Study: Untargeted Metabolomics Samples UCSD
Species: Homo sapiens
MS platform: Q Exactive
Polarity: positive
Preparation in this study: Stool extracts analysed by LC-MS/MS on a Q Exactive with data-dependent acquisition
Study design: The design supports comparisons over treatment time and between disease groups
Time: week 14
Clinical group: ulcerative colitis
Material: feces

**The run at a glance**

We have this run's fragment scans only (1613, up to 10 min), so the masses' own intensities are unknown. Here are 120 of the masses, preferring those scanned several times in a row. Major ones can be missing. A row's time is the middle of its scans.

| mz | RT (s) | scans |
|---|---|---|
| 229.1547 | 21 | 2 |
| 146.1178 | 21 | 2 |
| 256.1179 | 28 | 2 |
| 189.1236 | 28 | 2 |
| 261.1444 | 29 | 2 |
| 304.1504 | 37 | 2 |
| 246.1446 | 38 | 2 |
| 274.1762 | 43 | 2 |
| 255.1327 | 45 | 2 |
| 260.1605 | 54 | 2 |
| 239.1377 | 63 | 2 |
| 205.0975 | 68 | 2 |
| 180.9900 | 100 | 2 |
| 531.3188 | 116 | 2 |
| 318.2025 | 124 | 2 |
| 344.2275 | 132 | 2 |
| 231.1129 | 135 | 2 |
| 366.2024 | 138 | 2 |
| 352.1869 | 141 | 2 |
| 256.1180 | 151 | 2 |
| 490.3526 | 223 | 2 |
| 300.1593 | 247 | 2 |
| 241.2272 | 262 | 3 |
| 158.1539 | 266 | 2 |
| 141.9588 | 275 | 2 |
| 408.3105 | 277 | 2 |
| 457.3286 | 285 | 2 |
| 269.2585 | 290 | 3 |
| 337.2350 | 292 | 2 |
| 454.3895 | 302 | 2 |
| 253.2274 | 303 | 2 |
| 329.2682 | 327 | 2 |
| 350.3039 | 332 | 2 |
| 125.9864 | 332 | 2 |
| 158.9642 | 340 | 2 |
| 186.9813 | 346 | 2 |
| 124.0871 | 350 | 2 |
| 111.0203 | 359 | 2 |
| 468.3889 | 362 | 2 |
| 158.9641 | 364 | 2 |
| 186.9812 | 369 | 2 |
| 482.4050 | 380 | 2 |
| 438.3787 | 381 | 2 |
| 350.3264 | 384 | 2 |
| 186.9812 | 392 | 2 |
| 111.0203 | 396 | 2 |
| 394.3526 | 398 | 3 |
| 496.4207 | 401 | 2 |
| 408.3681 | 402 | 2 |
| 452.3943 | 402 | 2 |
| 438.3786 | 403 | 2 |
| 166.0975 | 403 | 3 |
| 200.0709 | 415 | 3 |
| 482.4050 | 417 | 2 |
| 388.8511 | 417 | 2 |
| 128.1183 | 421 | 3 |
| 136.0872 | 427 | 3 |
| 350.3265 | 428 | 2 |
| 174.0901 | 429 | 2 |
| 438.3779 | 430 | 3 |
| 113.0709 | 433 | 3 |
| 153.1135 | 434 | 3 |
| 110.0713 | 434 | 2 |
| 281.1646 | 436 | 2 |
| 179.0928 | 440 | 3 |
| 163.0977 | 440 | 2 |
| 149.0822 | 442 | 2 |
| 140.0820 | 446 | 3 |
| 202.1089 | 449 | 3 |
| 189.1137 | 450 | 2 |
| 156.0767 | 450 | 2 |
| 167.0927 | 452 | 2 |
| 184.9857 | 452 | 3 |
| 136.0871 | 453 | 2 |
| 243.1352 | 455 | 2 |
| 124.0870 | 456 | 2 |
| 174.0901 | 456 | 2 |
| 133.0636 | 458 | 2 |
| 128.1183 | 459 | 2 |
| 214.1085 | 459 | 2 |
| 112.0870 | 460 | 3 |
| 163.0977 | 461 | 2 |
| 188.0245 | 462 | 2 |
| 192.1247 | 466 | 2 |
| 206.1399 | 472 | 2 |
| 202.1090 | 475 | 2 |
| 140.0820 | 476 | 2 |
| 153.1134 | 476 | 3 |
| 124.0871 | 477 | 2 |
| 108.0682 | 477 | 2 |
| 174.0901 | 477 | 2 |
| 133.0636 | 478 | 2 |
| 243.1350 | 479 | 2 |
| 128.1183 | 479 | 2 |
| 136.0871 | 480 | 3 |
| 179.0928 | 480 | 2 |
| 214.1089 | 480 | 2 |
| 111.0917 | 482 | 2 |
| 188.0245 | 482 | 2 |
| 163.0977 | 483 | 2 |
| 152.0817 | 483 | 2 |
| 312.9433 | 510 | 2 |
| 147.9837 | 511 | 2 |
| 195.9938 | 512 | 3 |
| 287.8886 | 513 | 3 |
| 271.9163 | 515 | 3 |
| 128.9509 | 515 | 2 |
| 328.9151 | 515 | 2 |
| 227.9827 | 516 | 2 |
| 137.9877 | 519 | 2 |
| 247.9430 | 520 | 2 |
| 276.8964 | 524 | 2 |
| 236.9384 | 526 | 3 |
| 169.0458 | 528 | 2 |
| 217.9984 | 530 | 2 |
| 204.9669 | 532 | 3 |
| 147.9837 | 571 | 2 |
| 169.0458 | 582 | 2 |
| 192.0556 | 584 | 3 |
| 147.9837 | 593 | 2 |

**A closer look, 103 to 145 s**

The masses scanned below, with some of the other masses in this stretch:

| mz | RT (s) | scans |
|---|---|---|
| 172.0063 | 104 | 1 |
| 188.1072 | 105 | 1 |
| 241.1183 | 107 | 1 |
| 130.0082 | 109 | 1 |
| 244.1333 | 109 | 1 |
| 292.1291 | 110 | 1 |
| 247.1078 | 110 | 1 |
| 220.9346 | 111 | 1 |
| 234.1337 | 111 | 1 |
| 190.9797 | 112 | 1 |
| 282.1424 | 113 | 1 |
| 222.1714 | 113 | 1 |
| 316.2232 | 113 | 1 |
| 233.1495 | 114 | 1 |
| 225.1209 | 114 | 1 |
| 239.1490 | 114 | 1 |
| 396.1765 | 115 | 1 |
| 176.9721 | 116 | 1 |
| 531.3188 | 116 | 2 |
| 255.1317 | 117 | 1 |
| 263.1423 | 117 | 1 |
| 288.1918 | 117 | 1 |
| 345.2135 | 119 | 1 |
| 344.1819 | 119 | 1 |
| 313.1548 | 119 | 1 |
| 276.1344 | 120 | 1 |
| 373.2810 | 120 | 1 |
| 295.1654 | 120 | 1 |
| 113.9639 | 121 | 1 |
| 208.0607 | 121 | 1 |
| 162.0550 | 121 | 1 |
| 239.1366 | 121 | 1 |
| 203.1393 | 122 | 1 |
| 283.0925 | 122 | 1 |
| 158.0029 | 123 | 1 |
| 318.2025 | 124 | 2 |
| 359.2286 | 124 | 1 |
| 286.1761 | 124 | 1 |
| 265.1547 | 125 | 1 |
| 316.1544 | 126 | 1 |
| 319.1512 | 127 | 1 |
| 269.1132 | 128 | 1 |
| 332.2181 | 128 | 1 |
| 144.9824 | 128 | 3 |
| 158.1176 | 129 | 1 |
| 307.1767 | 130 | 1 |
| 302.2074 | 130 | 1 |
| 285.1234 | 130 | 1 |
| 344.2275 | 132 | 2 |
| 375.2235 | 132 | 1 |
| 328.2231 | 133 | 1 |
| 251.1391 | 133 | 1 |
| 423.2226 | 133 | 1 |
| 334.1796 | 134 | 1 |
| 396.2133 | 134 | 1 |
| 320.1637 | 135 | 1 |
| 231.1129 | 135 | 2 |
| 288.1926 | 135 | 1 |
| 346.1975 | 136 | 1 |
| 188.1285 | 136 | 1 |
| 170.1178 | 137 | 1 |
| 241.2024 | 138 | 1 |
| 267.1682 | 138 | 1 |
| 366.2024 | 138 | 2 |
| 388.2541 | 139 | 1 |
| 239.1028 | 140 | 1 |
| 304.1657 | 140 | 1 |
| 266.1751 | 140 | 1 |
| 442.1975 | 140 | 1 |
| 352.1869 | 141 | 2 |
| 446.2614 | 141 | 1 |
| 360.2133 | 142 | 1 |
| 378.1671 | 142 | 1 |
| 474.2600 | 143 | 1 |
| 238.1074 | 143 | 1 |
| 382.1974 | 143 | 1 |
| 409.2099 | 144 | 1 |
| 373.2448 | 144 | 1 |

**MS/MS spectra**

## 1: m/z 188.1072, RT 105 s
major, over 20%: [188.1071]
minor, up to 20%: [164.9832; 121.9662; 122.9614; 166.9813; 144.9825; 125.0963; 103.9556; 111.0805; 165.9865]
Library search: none. No confident formula.

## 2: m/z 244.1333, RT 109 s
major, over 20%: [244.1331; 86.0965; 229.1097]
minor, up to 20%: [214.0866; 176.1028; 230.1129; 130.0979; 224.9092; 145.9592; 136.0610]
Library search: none. Candidate ion formulas, none certain: C15H18NO2+, score 0.94. The first would be C15H17NO2 as [M+H]+. Under C15H18NO2+: peaks explained: 214.0866 C13H12NO2+, 86.0965 C5H12N+.

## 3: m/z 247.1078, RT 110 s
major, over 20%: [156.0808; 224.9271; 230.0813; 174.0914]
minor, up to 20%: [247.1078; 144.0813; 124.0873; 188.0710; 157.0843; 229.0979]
Ion C13H15N2O3+, likely [M+H]+ of C13H14N2O3; structure open.
Chance of each structure for C13H14N2O3 [M+H]+: 0.28 O=C(O)C1Cc2c([nH]c3ccccc23)C(CO)N1; 0.04 N-Acetyltryptophan, CC(=O)NC(Cc1c[nH]c2ccccc12)C(=O)O; 0.68 none of these
Peak assignments: m/z 247.1078 C13H15N2O3+ (precursor); m/z 230.0813 C13H12NO3+ (loss of NH3); m/z 229.0979 C13H13N2O2+ (loss of H2O); m/z 188.0710 C11H10NO2+ (loss of C2H5NO); m/z 174.0914 C11H12NO+ (loss of C2H3NO2); m/z 156.0808 C11H10N+ (loss of C2H5NO3); m/z 144.0813 C10H10N+

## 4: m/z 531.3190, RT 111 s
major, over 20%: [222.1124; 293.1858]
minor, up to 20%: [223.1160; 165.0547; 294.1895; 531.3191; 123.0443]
[M+H]+ of C28H42N4O6, probably Kukoamine A, O=C(CCc1ccc(O)c(O)c1)NCCCNCCCCNCCCNC(=O)CCc1ccc(O)c(O)c1. Likely class: Phenols.
Chance of each structure for C28H42N4O6 [M+H]+: 0.81 Kukoamine A, O=C(CCc1ccc(O)c(O)c1)NCCCNCCCCNCCCNC(=O)CCc1ccc(O)c(O)c1; 0.14 Kukoamine B, NCCCN(CCCCNCCCNC(=O)CCc1ccc(O)c(O)c1)C(=O)CCc1ccc(O)c(O)c1; 0.05 none of these
Peak assignments: m/z 531.3191 C28H43N4O6+ (precursor); m/z 293.1858 C16H25N2O3+ (*CCCCNCCCNC(=O)CCc1ccc(O)c(O)c1); m/z 222.1124 C12H16NO3+ (*CCCNC(=O)CCc1ccc(O)c(O)c1); m/z 165.0547 C9H9O3+ (*C(=O)CCc1ccc(O)c(O)c1); m/z 123.0443 C7H7O2+ (*Cc1ccc(O)c(O)c1)

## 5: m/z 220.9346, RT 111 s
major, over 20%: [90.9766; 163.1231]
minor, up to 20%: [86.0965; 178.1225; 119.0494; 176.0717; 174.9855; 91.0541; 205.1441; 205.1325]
Likely inorganic or metal-containing ion. A better scan would help confirm this.

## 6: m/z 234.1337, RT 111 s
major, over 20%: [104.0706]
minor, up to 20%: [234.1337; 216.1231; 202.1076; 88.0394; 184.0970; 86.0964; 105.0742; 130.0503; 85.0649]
Tentatively Methyl pantothenate, COC(=O)CCNC(=O)C(O)C(C)(C)CO (C10H19NO5, [M+H]+). Likely class: Carboxylic acids and derivatives.
Chance of each structure for C10H19NO5 [M+H]+: 0.64 Methyl pantothenate, COC(=O)CCNC(=O)C(O)C(C)(C)CO; 0.36 none of these
Peak assignments: m/z 234.1337 C10H20NO5+ (precursor); m/z 216.1231 C10H18NO4+ (loss of H2O); m/z 202.1076 C9H16NO4+ (loss of CH4O); m/z 184.0970 C9H14NO3+; m/z 130.0503 C5H8NO3+; m/z 104.0706 C4H10NO2+; m/z 88.0394 C3H6NO2+; m/z 86.0964 C5H12N+; m/z 85.0649 C5H9O+

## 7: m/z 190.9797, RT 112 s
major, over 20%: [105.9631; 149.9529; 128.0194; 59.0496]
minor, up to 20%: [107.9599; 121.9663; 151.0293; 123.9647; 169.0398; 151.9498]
Likely inorganic or metal-containing ion.

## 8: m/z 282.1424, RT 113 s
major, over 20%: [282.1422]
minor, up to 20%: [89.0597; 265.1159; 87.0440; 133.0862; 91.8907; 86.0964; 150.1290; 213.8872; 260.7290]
Ion C11H21N3NaO4+, likely [M+Na]+ of C11H21N3O4; structure open. Likely class: Carboxylic acids and derivatives. Another ion of the same compound would help confirm this.
Peak assignments: m/z 282.1422 C11H21N3NaO4+ (precursor); m/z 265.1159 C11H18N2NaO4+ (loss of NH3); m/z 133.0862 C6H13O3+; m/z 89.0597 C4H9O2+; m/z 87.0440 C4H7O2+; m/z 86.0964 C5H12N+

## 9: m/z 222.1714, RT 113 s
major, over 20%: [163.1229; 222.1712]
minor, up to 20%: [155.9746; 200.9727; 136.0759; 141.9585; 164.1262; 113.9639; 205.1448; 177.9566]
Ion C11H20N5+, likely [M+H]+ of C11H19N5; structure open.
Peak assignments: m/z 222.1712 C11H20N5+ (precursor); m/z 205.1448 C11H17N4+ (loss of NH3); m/z 163.1229 C10H15N2+ (loss of CH5N3)

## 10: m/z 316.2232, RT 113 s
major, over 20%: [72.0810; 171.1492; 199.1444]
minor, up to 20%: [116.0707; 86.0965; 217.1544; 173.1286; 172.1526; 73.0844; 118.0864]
Likely CC(C)C(N)C(=O)NC(C(=O)NC(C(=O)O)C(C)C)C(C)C or a close isomer (C15H29N3O4, [M+H]+). Likely class: Polypeptides.
Peak assignments: m/z 217.1544 C10H21N2O3+ (loss of C5H9NO); m/z 199.1444 C10H19N2O2+; m/z 173.1286 C8H17N2O2+; m/z 171.1492 C9H19N2O+; m/z 118.0864 C5H12NO2+; m/z 116.0707 C5H10NO2+; m/z 86.0965 C5H12N+; m/z 72.0810 C4H10N+

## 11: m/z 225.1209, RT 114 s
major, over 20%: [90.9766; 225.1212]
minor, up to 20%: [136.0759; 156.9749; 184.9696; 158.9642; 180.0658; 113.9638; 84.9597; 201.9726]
The ion is C9H18N2NaO3+. Another ion of the same compound would help confirm this. Much of the strong signal is not assigned to this ion.

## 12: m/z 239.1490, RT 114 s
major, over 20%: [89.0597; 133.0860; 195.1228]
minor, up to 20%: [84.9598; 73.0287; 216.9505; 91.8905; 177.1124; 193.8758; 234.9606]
Tentatively pentaethylene glycol, OCCOCCOCCOCCOCCO (C10H22O6, [M+H]+). Likely class: Organooxygen compounds.
Chance of each structure for C10H22O6 [M+H]+: 0.53 pentaethylene glycol, OCCOCCOCCOCCOCCO; 0.47 none of these
Peak assignments: m/z 195.1228 C8H19O5+ (loss of C2H4O); m/z 177.1124 C8H17O4+ (loss of C2H6O2); m/z 133.0860 C6H13O3+; m/z 89.0597 C4H9O2+; m/z 73.0287 C3H5O2+

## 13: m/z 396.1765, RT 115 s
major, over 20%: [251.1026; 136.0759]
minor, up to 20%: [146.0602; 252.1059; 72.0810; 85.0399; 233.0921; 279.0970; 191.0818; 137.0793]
Tentatively Asp-Tyr-Val, CC(C)C(NC(=O)C(Cc1ccc(O)cc1)NC(=O)C(N)CC(=O)O)C(=O)O or a related isomer (C18H25N3O7, [M+H]+).
Peak assignments: m/z 279.0970 C13H15N2O5+; m/z 251.1026 C12H15N2O4+; m/z 233.0921 C12H13N2O3+; m/z 191.0818 C10H11N2O2+; m/z 146.0602 C9H8NO+; m/z 136.0759 C8H10NO+; m/z 85.0399 C3H5N2O+; m/z 72.0810 C4H10N+

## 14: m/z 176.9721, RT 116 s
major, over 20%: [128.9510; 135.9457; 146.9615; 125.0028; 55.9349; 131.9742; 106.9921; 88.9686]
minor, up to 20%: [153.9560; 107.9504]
Likely inorganic or metal-containing ion.

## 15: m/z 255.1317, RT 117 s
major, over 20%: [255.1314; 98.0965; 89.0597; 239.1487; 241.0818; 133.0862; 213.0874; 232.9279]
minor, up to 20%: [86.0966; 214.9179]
Ion C10H20N2NaO4+, likely [M+Na]+ of C10H20N2O4; structure open. Likely class: Carboxylic acids and derivatives. A better scan would help confirm this.
Peak assignments: m/z 255.1314 C10H20N2NaO4+ (precursor); m/z 133.0862 C6H13O3+; m/z 98.0965 C6H12N+; m/z 89.0597 C4H9O2+; m/z 86.0966 C5H12N+

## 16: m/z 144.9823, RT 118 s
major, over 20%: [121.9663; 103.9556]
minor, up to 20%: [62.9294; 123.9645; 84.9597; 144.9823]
Likely inorganic or metal-containing ion.

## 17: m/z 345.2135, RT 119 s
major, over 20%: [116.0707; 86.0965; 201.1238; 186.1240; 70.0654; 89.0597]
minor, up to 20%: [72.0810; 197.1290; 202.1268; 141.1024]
Ion C15H29N4O5+, likely [M+H]+ of C15H28N4O5; structure open.
Peak assignments: m/z 201.1238 C9H17N2O3+; m/z 197.1290 C10H17N2O2+; m/z 186.1240 C8H16N3O2+; m/z 141.1024 C7H13N2O+; m/z 116.0707 C5H10NO2+; m/z 89.0597 C4H9O2+; m/z 86.0965 C5H12N+; m/z 72.0810 C4H10N+; m/z 70.0654 C4H8N+

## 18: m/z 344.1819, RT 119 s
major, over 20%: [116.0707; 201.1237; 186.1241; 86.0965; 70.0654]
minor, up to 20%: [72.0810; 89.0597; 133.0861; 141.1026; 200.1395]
Tentatively Asp-Leu-Pro, CC(C)CC(NC(=O)C(N)CC(=O)O)C(=O)N1CCCC1C(=O)O or a related isomer (C15H25N3O6, [M+H]+).
Peak assignments: m/z 201.1237 C9H17N2O3+; m/z 200.1395 C9H18N3O2+; m/z 186.1241 C8H16N3O2+; m/z 141.1026 C7H13N2O+; m/z 133.0861 C6H13O3+; m/z 116.0707 C5H10NO2+; m/z 89.0597 C4H9O2+; m/z 86.0965 C5H12N+; m/z 72.0810 C4H10N+; m/z 70.0654 C4H8N+

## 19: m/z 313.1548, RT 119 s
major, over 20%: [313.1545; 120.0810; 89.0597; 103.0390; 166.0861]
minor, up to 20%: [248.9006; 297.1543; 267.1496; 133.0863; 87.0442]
Ion C18H21N2O3+, likely [M+H]+ of C18H20N2O3; structure open. Likely class: Carboxylic acids and derivatives.
Peak assignments: m/z 313.1545 C18H21N2O3+ (precursor); m/z 267.1496 C17H19N2O+ (loss of CH2O2); m/z 166.0861 C9H12NO2+; m/z 120.0810 C8H10N+; m/z 103.0390 C4H7O3+; m/z 87.0442 C4H7O2+

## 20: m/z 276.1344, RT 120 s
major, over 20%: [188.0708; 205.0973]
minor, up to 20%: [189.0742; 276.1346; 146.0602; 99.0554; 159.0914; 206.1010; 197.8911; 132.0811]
Likely Alanyl-tryptophan, CC(N)C(=O)NC(Cc1c[nH]c2ccccc12)C(=O)O or a close isomer (C14H17N3O3, [M+H]+). Likely class: Carboxylic acids and derivatives.
Peak assignments: m/z 276.1346 C14H18N3O3+ (precursor); m/z 205.0973 C11H13N2O2+ (loss of C3H5NO); m/z 188.0708 C11H10NO2+ (loss of C3H8N2O); m/z 159.0914 C10H11N2+; m/z 146.0602 C9H8NO+; m/z 132.0811 C9H10N+; m/z 99.0554 C4H7N2O+

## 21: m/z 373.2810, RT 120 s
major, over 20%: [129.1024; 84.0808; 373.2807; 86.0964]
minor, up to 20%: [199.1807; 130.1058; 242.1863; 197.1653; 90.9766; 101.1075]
Ion C18H37N4O4+, likely [M+H]+ of C18H36N4O4; structure open. Likely class: Polypeptides.
Chance of each structure for C18H36N4O4 [M+H]+: 0.08 Lys-Leu-Leu, CC(C)CC(NC(=O)C(CC(C)C)NC(=O)C(N)CCCCN)C(=O)O; 0.04 Lys-Leu-Ile, CCC(C)C(NC(=O)C(CC(C)C)NC(=O)C(N)CCCCN)C(=O)O; 0.04 Lys-Ile-Leu, CCC(C)C(NC(=O)C(N)CCCCN)C(=O)NC(CC(C)C)C(=O)O; 0.04 Lys-Ile-Ile, CCC(C)C(NC(=O)C(NC(=O)C(N)CCCCN)C(C)CC)C(=O)O; 0.80 none of these
Peak assignments: m/z 373.2807 C18H37N4O4+ (precursor); m/z 242.1863 C12H24N3O2+; m/z 199.1807 C11H23N2O+; m/z 197.1653 C11H21N2O+; m/z 129.1024 C6H13N2O+; m/z 101.1075 C5H13N2+; m/z 86.0964 C5H12N+; m/z 84.0808 C5H10N+

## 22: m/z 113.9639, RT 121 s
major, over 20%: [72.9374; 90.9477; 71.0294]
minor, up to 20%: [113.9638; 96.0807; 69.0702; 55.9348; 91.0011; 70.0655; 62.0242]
Reads as iron adduct ion (FeC2H4NO+).

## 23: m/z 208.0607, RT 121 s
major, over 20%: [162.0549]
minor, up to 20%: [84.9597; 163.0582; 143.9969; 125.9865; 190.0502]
Ion C10H10NO4+, likely [M+H]+ of C10H9NO4; structure open.
Peak assignments: m/z 190.0502 C10H8NO3+ (loss of H2O); m/z 162.0549 C9H8NO2+ (loss of CH2O2)

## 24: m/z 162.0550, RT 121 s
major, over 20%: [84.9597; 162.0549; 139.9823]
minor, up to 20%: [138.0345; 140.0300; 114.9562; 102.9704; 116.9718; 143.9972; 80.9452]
The ion is C9H8NO2+. Possibly formed in the source. Much of the strong signal is not assigned to this ion.

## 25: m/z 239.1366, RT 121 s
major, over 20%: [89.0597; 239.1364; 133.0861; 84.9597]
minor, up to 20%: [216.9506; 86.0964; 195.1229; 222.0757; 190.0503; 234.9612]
Ion C10H20N2NaO3+, likely [M+Na]+ of C10H20N2O3; structure open. Another ion of the same compound would help confirm this.
Peak assignments: m/z 239.1364 C10H20N2NaO3+ (precursor); m/z 133.0861 C6H13O3+; m/z 89.0597 C4H9O2+; m/z 86.0964 C5H12N+

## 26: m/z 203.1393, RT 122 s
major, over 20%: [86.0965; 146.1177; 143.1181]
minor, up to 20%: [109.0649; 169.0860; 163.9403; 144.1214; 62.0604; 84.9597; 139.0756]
Tentatively methyl (2S)-2-[(2-aminoacetyl)amino]-4-methylpentanoate, COC(=O)C(CC(C)C)NC(=O)CN or a related isomer (C9H18N2O3, [M+H]+). Likely class: Carboxylic acids and derivatives.
Peak assignments: m/z 146.1177 C7H16NO2+ (loss of C2H3NO); m/z 143.1181 C7H15N2O+ (loss of C2H4O2); m/z 139.0756 C8H11O2+; m/z 109.0649 C7H9O+; m/z 86.0965 C5H12N+; m/z 62.0604 C2H8NO+

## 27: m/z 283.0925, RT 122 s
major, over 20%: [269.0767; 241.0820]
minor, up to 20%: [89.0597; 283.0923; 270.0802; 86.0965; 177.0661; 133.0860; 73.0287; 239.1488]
Best ion formula, uncertain: C12H15N2O6+.
Peak assignments: m/z 283.0923 C12H15N2O6+ (precursor); m/z 269.0767 C11H13N2O6+ (loss of CH2); m/z 241.0820 C10H13N2O5+ (loss of C2H2O); m/z 177.0661 C9H9N2O2+; m/z 89.0597 C4H9O2+; m/z 73.0287 C3H5O2+

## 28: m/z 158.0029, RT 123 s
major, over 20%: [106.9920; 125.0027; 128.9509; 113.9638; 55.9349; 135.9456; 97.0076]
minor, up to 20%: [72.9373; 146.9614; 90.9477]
Likely inorganic or metal-containing ion. A better scan would help confirm this.

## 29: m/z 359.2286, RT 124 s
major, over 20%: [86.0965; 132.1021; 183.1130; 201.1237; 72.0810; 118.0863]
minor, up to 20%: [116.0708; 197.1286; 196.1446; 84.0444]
Tentatively Gln-Val-Leu, CC(C)CC(NC(=O)C(NC(=O)C(N)CCC(N)=O)C(C)C)C(=O)O or a related isomer (C16H30N4O5, [M+H]+).
Chance of each structure for C16H30N4O5 [M+H]+: 0.33 Gln-Val-Leu, CC(C)CC(NC(=O)C(NC(=O)C(N)CCC(N)=O)C(C)C)C(=O)O; 0.12 Gln-Val-Ile, CCC(C)C(NC(=O)C(NC(=O)C(N)CCC(N)=O)C(C)C)C(=O)O; 0.55 none of these
Peak assignments: m/z 201.1237 C9H17N2O3+; m/z 197.1286 C10H17N2O2+; m/z 196.1446 C10H18N3O+; m/z 183.1130 C9H15N2O2+; m/z 132.1021 C6H14NO2+; m/z 118.0863 C5H12NO2+; m/z 116.0708 C5H10NO2+; m/z 86.0965 C5H12N+; m/z 84.0444 C4H6NO+; m/z 72.0810 C4H10N+

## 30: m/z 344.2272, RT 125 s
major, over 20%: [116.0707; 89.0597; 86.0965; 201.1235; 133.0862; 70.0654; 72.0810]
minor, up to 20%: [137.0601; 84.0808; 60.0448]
Best ion formula, uncertain: C14H34NO8+. Likely class: Organooxygen compounds.
Peak assignments: m/z 137.0601 C8H9O2+; m/z 133.0862 C6H13O3+; m/z 89.0597 C4H9O2+

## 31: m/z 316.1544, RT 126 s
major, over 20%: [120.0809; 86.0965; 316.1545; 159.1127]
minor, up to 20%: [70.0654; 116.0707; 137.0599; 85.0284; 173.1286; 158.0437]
The ion is C18H22NO4+.
Peak assignments: m/z 316.1545 C18H22NO4+ (precursor); m/z 137.0599 C8H9O2+; m/z 120.0809 C8H10N+; m/z 116.0707 C5H10NO2+; m/z 86.0965 C5H12N+; m/z 85.0284 C4H5O2+; m/z 70.0654 C4H8N+

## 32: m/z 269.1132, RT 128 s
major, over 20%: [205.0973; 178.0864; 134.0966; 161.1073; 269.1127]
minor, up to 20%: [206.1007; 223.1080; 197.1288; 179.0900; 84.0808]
Ion C12H17N2O5+, likely [M+H]+ of C12H16N2O5; structure open. Likely class: Carboxylic acids and derivatives.
Chance of each structure for C12H16N2O5 [M+H]+: 0.18 NC(CCCCn1c(C=O)ccc1C(=O)O)C(=O)O (in silico); 0.82 none of these
Peak assignments: m/z 269.1127 C12H17N2O5+ (precursor); m/z 223.1080 C11H15N2O3+ (loss of CH2O2); m/z 205.0973 C11H13N2O2+ (loss of CH2O2 + H2O); m/z 197.1288 C10H17N2O2+ (loss of C2O3); m/z 178.0864 C10H12NO2+ (loss of C2H5NO3); m/z 161.1073 C10H13N2+; m/z 134.0966 C9H12N+; m/z 84.0808 C5H10N+

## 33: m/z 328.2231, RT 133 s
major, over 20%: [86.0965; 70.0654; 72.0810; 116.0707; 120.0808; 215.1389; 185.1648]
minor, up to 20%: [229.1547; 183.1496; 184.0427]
Ion C16H30N3O4+, likely [M+H]+ of C16H29N3O4; structure open.
Peak assignments: m/z 229.1547 C11H21N2O3+ (loss of C5H9NO); m/z 215.1389 C10H19N2O3+; m/z 185.1648 C10H21N2O+; m/z 183.1496 C10H19N2O+; m/z 120.0808 C8H10N+; m/z 116.0707 C5H10NO2+; m/z 86.0965 C5H12N+; m/z 72.0810 C4H10N+; m/z 70.0654 C4H8N+

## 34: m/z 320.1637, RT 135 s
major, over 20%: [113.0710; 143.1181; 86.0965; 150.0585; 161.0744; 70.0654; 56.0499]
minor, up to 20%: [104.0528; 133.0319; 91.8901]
Ion C13H26N3O4S+, likely [M+H]+ of C13H25N3O4S; structure open.
Chance of each structure for C13H25N3O4S [M+H]+: 0.20 Gly-Leu-Met, CSCCC(NC(=O)C(CC(C)C)NC(=O)CN)C(=O)O; 0.04 Gly-Ile-Met, CCC(C)C(NC(=O)CN)C(=O)NC(CCSC)C(=O)O; 0.76 none of these
Peak assignments: m/z 161.0744 C6H13N2OS+; m/z 150.0585 C5H12NO2S+; m/z 143.1181 C7H15N2O+; m/z 133.0319 C5H9O2S+; m/z 113.0710 C5H9N2O+; m/z 104.0528 C4H10NS+; m/z 86.0965 C5H12N+; m/z 70.0654 C4H8N+; m/z 56.0499 C3H6N+

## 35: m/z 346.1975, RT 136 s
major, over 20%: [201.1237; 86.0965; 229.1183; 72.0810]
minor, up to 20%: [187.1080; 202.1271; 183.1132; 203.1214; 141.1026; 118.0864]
Tentatively Asp-Leu-Val, CC(C)CC(NC(=O)C(N)CC(=O)O)C(=O)NC(C(=O)O)C(C)C or a related isomer (C15H27N3O6, [M+H]+).
Chance of each structure for C15H27N3O6 [M+H]+: 0.08 Asp-Leu-Val, CC(C)CC(NC(=O)C(N)CC(=O)O)C(=O)NC(C(=O)O)C(C)C; 0.07 Asp-Ile-Val, CCC(C)C(NC(=O)C(N)CC(=O)O)C(=O)NC(C(=O)O)C(C)C; 0.85 none of these
Peak assignments: m/z 229.1183 C10H17N2O4+; m/z 201.1237 C9H17N2O3+; m/z 187.1080 C8H15N2O3+; m/z 183.1132 C9H15N2O2+; m/z 141.1026 C7H13N2O+; m/z 118.0864 C5H12NO2+; m/z 86.0965 C5H12N+; m/z 72.0810 C4H10N+

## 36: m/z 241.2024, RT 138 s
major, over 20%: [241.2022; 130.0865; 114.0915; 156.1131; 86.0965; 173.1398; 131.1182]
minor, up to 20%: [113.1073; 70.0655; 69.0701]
The ion is C12H25N4O+. Likely class: Carboxylic acids and derivatives.
Peak assignments: m/z 241.2022 C12H25N4O+ (precursor); m/z 173.1398 C7H17N4O+ (loss of C5H8); m/z 156.1131 C7H14N3O+ (loss of C5H11N); m/z 131.1182 C6H15N2O+; m/z 114.0915 C6H12NO+; m/z 113.1073 C6H13N2+; m/z 86.0965 C5H12N+; m/z 70.0655 C4H8N+; m/z 69.0701 C5H9+

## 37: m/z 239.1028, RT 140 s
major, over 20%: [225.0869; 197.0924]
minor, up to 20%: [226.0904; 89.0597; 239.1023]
Ion C11H15N2O4+, likely [M+H]+ of C11H14N2O4; structure open.
Peak assignments: m/z 239.1023 C11H15N2O4+ (precursor); m/z 225.0869 C10H13N2O4+ (loss of CH2); m/z 197.0924 C9H13N2O3+ (loss of C2H2O); m/z 89.0597 C4H9O2+

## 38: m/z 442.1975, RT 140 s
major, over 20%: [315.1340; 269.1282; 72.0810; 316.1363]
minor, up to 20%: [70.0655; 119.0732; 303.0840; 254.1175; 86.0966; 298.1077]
Ion C23H28N3O6+, likely [M+H]+ of C23H27N3O6; structure open.
Chance of each structure for C23H27N3O6 [M+H]+: 0.17 CC(C)C1NC(=O)C(N)Cc2ccc(O)c(c2)Oc2ccc(cc2)CC(C(=O)O)NC1=O (in silico); 0.83 none of these
Peak assignments: m/z 315.1340 C17H19N2O4+; m/z 298.1077 C17H16NO4+; m/z 269.1282 C16H17N2O2+; m/z 254.1175 C16H16NO2+; m/z 119.0732 C8H9N+•; m/z 86.0966 C5H12N+; m/z 72.0810 C4H10N+; m/z 70.0655 C4H8N+

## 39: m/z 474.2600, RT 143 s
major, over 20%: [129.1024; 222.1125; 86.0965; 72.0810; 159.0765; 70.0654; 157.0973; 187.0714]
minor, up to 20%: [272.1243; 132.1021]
Likely Di-dihydrocaffeoyl spermidine, O=C(CCc1ccc(O)c(O)c1)NCCCCNCCCNC(=O)CCc1ccc(O)c(O)c1 or a close isomer (C25H35N3O6, [M+H]+).
Chance of each structure for C25H35N3O6 [M+H]+: 0.48 Di-dihydrocaffeoyl spermidine, O=C(CCc1ccc(O)c(O)c1)NCCCCNCCCNC(=O)CCc1ccc(O)c(O)c1; 0.05 NCCCNCCCCN(C(=O)CCc1ccc(O)c(O)c1)C(=O)CCc1ccc(O)c(O)c1; 0.04 NCCCCN(CCCNC(=O)CCc1ccc(O)c(O)c1)C(=O)CCc1ccc(O)c(O)c1; 0.03 NCCCN(CCCCNC(=O)CCc1ccc(O)c(O)c1)C(=O)CCc1ccc(O)c(O)c1; 0.40 none of these
Peak assignments: m/z 272.1243 C11H18N3O5+; m/z 222.1125 C12H16NO3+; m/z 187.0714 C7H11N2O4+; m/z 159.0765 C6H11N2O3+; m/z 157.0973 C7H13N2O2+; m/z 132.1021 C6H14NO2+; m/z 129.1024 C6H13N2O+; m/z 86.0965 C5H12N+; m/z 72.0810 C4H10N+; m/z 70.0654 C4H8N+

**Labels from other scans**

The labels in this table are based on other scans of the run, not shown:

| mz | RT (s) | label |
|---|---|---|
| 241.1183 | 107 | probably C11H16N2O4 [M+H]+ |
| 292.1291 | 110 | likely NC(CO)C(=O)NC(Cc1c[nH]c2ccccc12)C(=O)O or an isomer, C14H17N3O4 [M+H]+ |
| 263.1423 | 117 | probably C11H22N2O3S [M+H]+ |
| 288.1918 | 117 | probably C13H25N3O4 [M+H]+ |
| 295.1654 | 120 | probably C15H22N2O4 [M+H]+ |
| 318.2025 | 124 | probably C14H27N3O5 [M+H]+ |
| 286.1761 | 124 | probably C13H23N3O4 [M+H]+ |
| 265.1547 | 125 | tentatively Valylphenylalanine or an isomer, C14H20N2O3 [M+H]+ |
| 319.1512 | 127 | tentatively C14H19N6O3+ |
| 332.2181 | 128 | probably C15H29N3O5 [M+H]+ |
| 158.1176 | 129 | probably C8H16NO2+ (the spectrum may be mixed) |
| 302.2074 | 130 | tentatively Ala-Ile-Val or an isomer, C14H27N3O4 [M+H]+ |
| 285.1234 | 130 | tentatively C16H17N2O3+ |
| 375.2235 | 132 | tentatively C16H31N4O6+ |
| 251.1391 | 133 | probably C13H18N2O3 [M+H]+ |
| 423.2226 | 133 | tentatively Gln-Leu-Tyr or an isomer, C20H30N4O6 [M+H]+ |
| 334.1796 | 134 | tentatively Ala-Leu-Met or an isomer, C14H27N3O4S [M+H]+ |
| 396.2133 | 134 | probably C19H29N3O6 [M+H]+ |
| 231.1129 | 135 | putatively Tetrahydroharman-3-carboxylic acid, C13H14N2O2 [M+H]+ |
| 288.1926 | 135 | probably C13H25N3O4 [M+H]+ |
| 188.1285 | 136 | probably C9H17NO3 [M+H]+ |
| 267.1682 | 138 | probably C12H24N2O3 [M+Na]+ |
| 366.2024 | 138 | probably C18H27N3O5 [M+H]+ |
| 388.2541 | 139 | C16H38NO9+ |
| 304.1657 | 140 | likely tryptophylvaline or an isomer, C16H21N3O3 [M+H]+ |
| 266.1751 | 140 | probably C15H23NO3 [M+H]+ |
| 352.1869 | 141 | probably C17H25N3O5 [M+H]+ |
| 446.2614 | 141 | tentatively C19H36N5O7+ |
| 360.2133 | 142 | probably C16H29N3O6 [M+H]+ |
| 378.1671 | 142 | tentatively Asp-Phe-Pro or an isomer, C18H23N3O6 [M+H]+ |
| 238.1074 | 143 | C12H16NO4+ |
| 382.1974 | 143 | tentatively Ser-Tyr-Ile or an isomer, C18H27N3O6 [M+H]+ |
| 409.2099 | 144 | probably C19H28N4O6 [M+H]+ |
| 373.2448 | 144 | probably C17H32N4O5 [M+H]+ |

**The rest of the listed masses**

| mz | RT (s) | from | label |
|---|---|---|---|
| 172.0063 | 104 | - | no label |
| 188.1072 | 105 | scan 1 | no label |
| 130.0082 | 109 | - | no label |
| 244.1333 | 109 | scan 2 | no label |
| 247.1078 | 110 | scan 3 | probably C13H14N2O3 [M+H]+ |
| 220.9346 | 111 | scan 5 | probably an inorganic or metal-containing ion |
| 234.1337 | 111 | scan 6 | tentatively Methyl pantothenate, C10H19NO5 [M+H]+ |
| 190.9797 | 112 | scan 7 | probably an inorganic or metal-containing ion |
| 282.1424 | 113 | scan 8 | probably C11H21N3O4 [M+Na]+ |
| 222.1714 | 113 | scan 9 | probably C11H19N5 [M+H]+ |
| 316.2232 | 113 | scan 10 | likely CC(C)C(N)C(=O)NC(C(=O)NC(C(=O)O)C(C)C)C(C)C or an isomer, C15H29N3O4 [M+H]+ |
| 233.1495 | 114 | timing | probably [M+H]+ of the molecule that gives 255.1317 (C10H20N2O4) |
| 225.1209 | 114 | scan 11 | probably C9H18N2NaO3+ (the spectrum may be mixed) |
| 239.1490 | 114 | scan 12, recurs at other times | tentatively pentaethylene glycol, C10H22O6 [M+H]+, usually a lab contaminant (perhaps background, or a peak's tail) |
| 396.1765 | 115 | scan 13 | tentatively Asp-Tyr-Val or an isomer, C18H25N3O7 [M+H]+ |
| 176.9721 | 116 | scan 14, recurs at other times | probably an inorganic or metal-containing ion (perhaps background, or a peak's tail) |
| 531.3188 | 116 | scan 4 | likely Kukoamine A, C28H42N4O6 [M+H]+ |
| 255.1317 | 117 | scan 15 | probably C10H20N2O4 [M+Na]+ |
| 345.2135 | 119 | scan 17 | probably C15H28N4O5 [M+H]+ |
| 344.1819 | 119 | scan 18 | tentatively Asp-Leu-Pro or an isomer, C15H25N3O6 [M+H]+ |
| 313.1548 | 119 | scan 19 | probably C18H20N2O3 [M+H]+ |
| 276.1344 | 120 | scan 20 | likely Alanyl-tryptophan or an isomer, C14H17N3O3 [M+H]+ |
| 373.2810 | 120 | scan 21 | probably C18H36N4O4 [M+H]+ |
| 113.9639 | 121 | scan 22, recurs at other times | probably an iron adduct ion (perhaps background, or a peak's tail) |
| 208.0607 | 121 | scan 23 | probably C10H9NO4 [M+H]+ |
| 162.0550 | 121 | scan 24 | probably C9H8NO2+ (the spectrum may be mixed) |
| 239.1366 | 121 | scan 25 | probably C10H20N2O3 [M+Na]+ |
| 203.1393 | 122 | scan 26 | tentatively methyl (2S)-2-[(2-aminoacetyl)amino]-4-methylpentanoate or an isomer, C9H18N2O3 [M+H]+ |
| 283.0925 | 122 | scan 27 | tentatively C12H15N2O6+ |
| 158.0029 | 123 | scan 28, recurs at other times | probably an inorganic or metal-containing ion (perhaps background, or a peak's tail) |
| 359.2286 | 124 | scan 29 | tentatively Gln-Val-Leu or an isomer, C16H30N4O5 [M+H]+ |
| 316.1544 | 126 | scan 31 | C18H22NO4+ |
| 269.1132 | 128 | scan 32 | probably C12H16N2O5 [M+H]+ |
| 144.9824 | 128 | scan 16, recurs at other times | probably an inorganic or metal-containing ion (perhaps background, or a peak's tail) |
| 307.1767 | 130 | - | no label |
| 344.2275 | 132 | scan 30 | tentatively C14H34NO8+ |
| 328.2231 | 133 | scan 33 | probably C16H29N3O4 [M+H]+ |
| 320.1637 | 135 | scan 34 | probably C13H25N3O4S [M+H]+ |
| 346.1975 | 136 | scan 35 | tentatively Asp-Leu-Val or an isomer, C15H27N3O6 [M+H]+ |
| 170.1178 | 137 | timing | probably [M+H-H2O]+ of the molecule that gives 188.1285 (C9H17NO3) |
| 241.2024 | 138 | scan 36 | C12H25N4O+ |
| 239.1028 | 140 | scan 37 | probably C11H14N2O4 [M+H]+ |
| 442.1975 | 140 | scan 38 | probably C23H27N3O6 [M+H]+ |
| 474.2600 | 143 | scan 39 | likely Di-dihydrocaffeoyl spermidine or an isomer, C25H35N3O6 [M+H]+ |

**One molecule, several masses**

- At 117 s, 2 masses probably come from one molecule, C10H20N2O4: 255.1317 [M+Na]+ and 233.1495 [M+H]+.
- At 136 s, 2 masses probably come from one molecule, C9H17NO3: 188.1285 [M+H]+ and 170.1178 [M+H-H2O]+.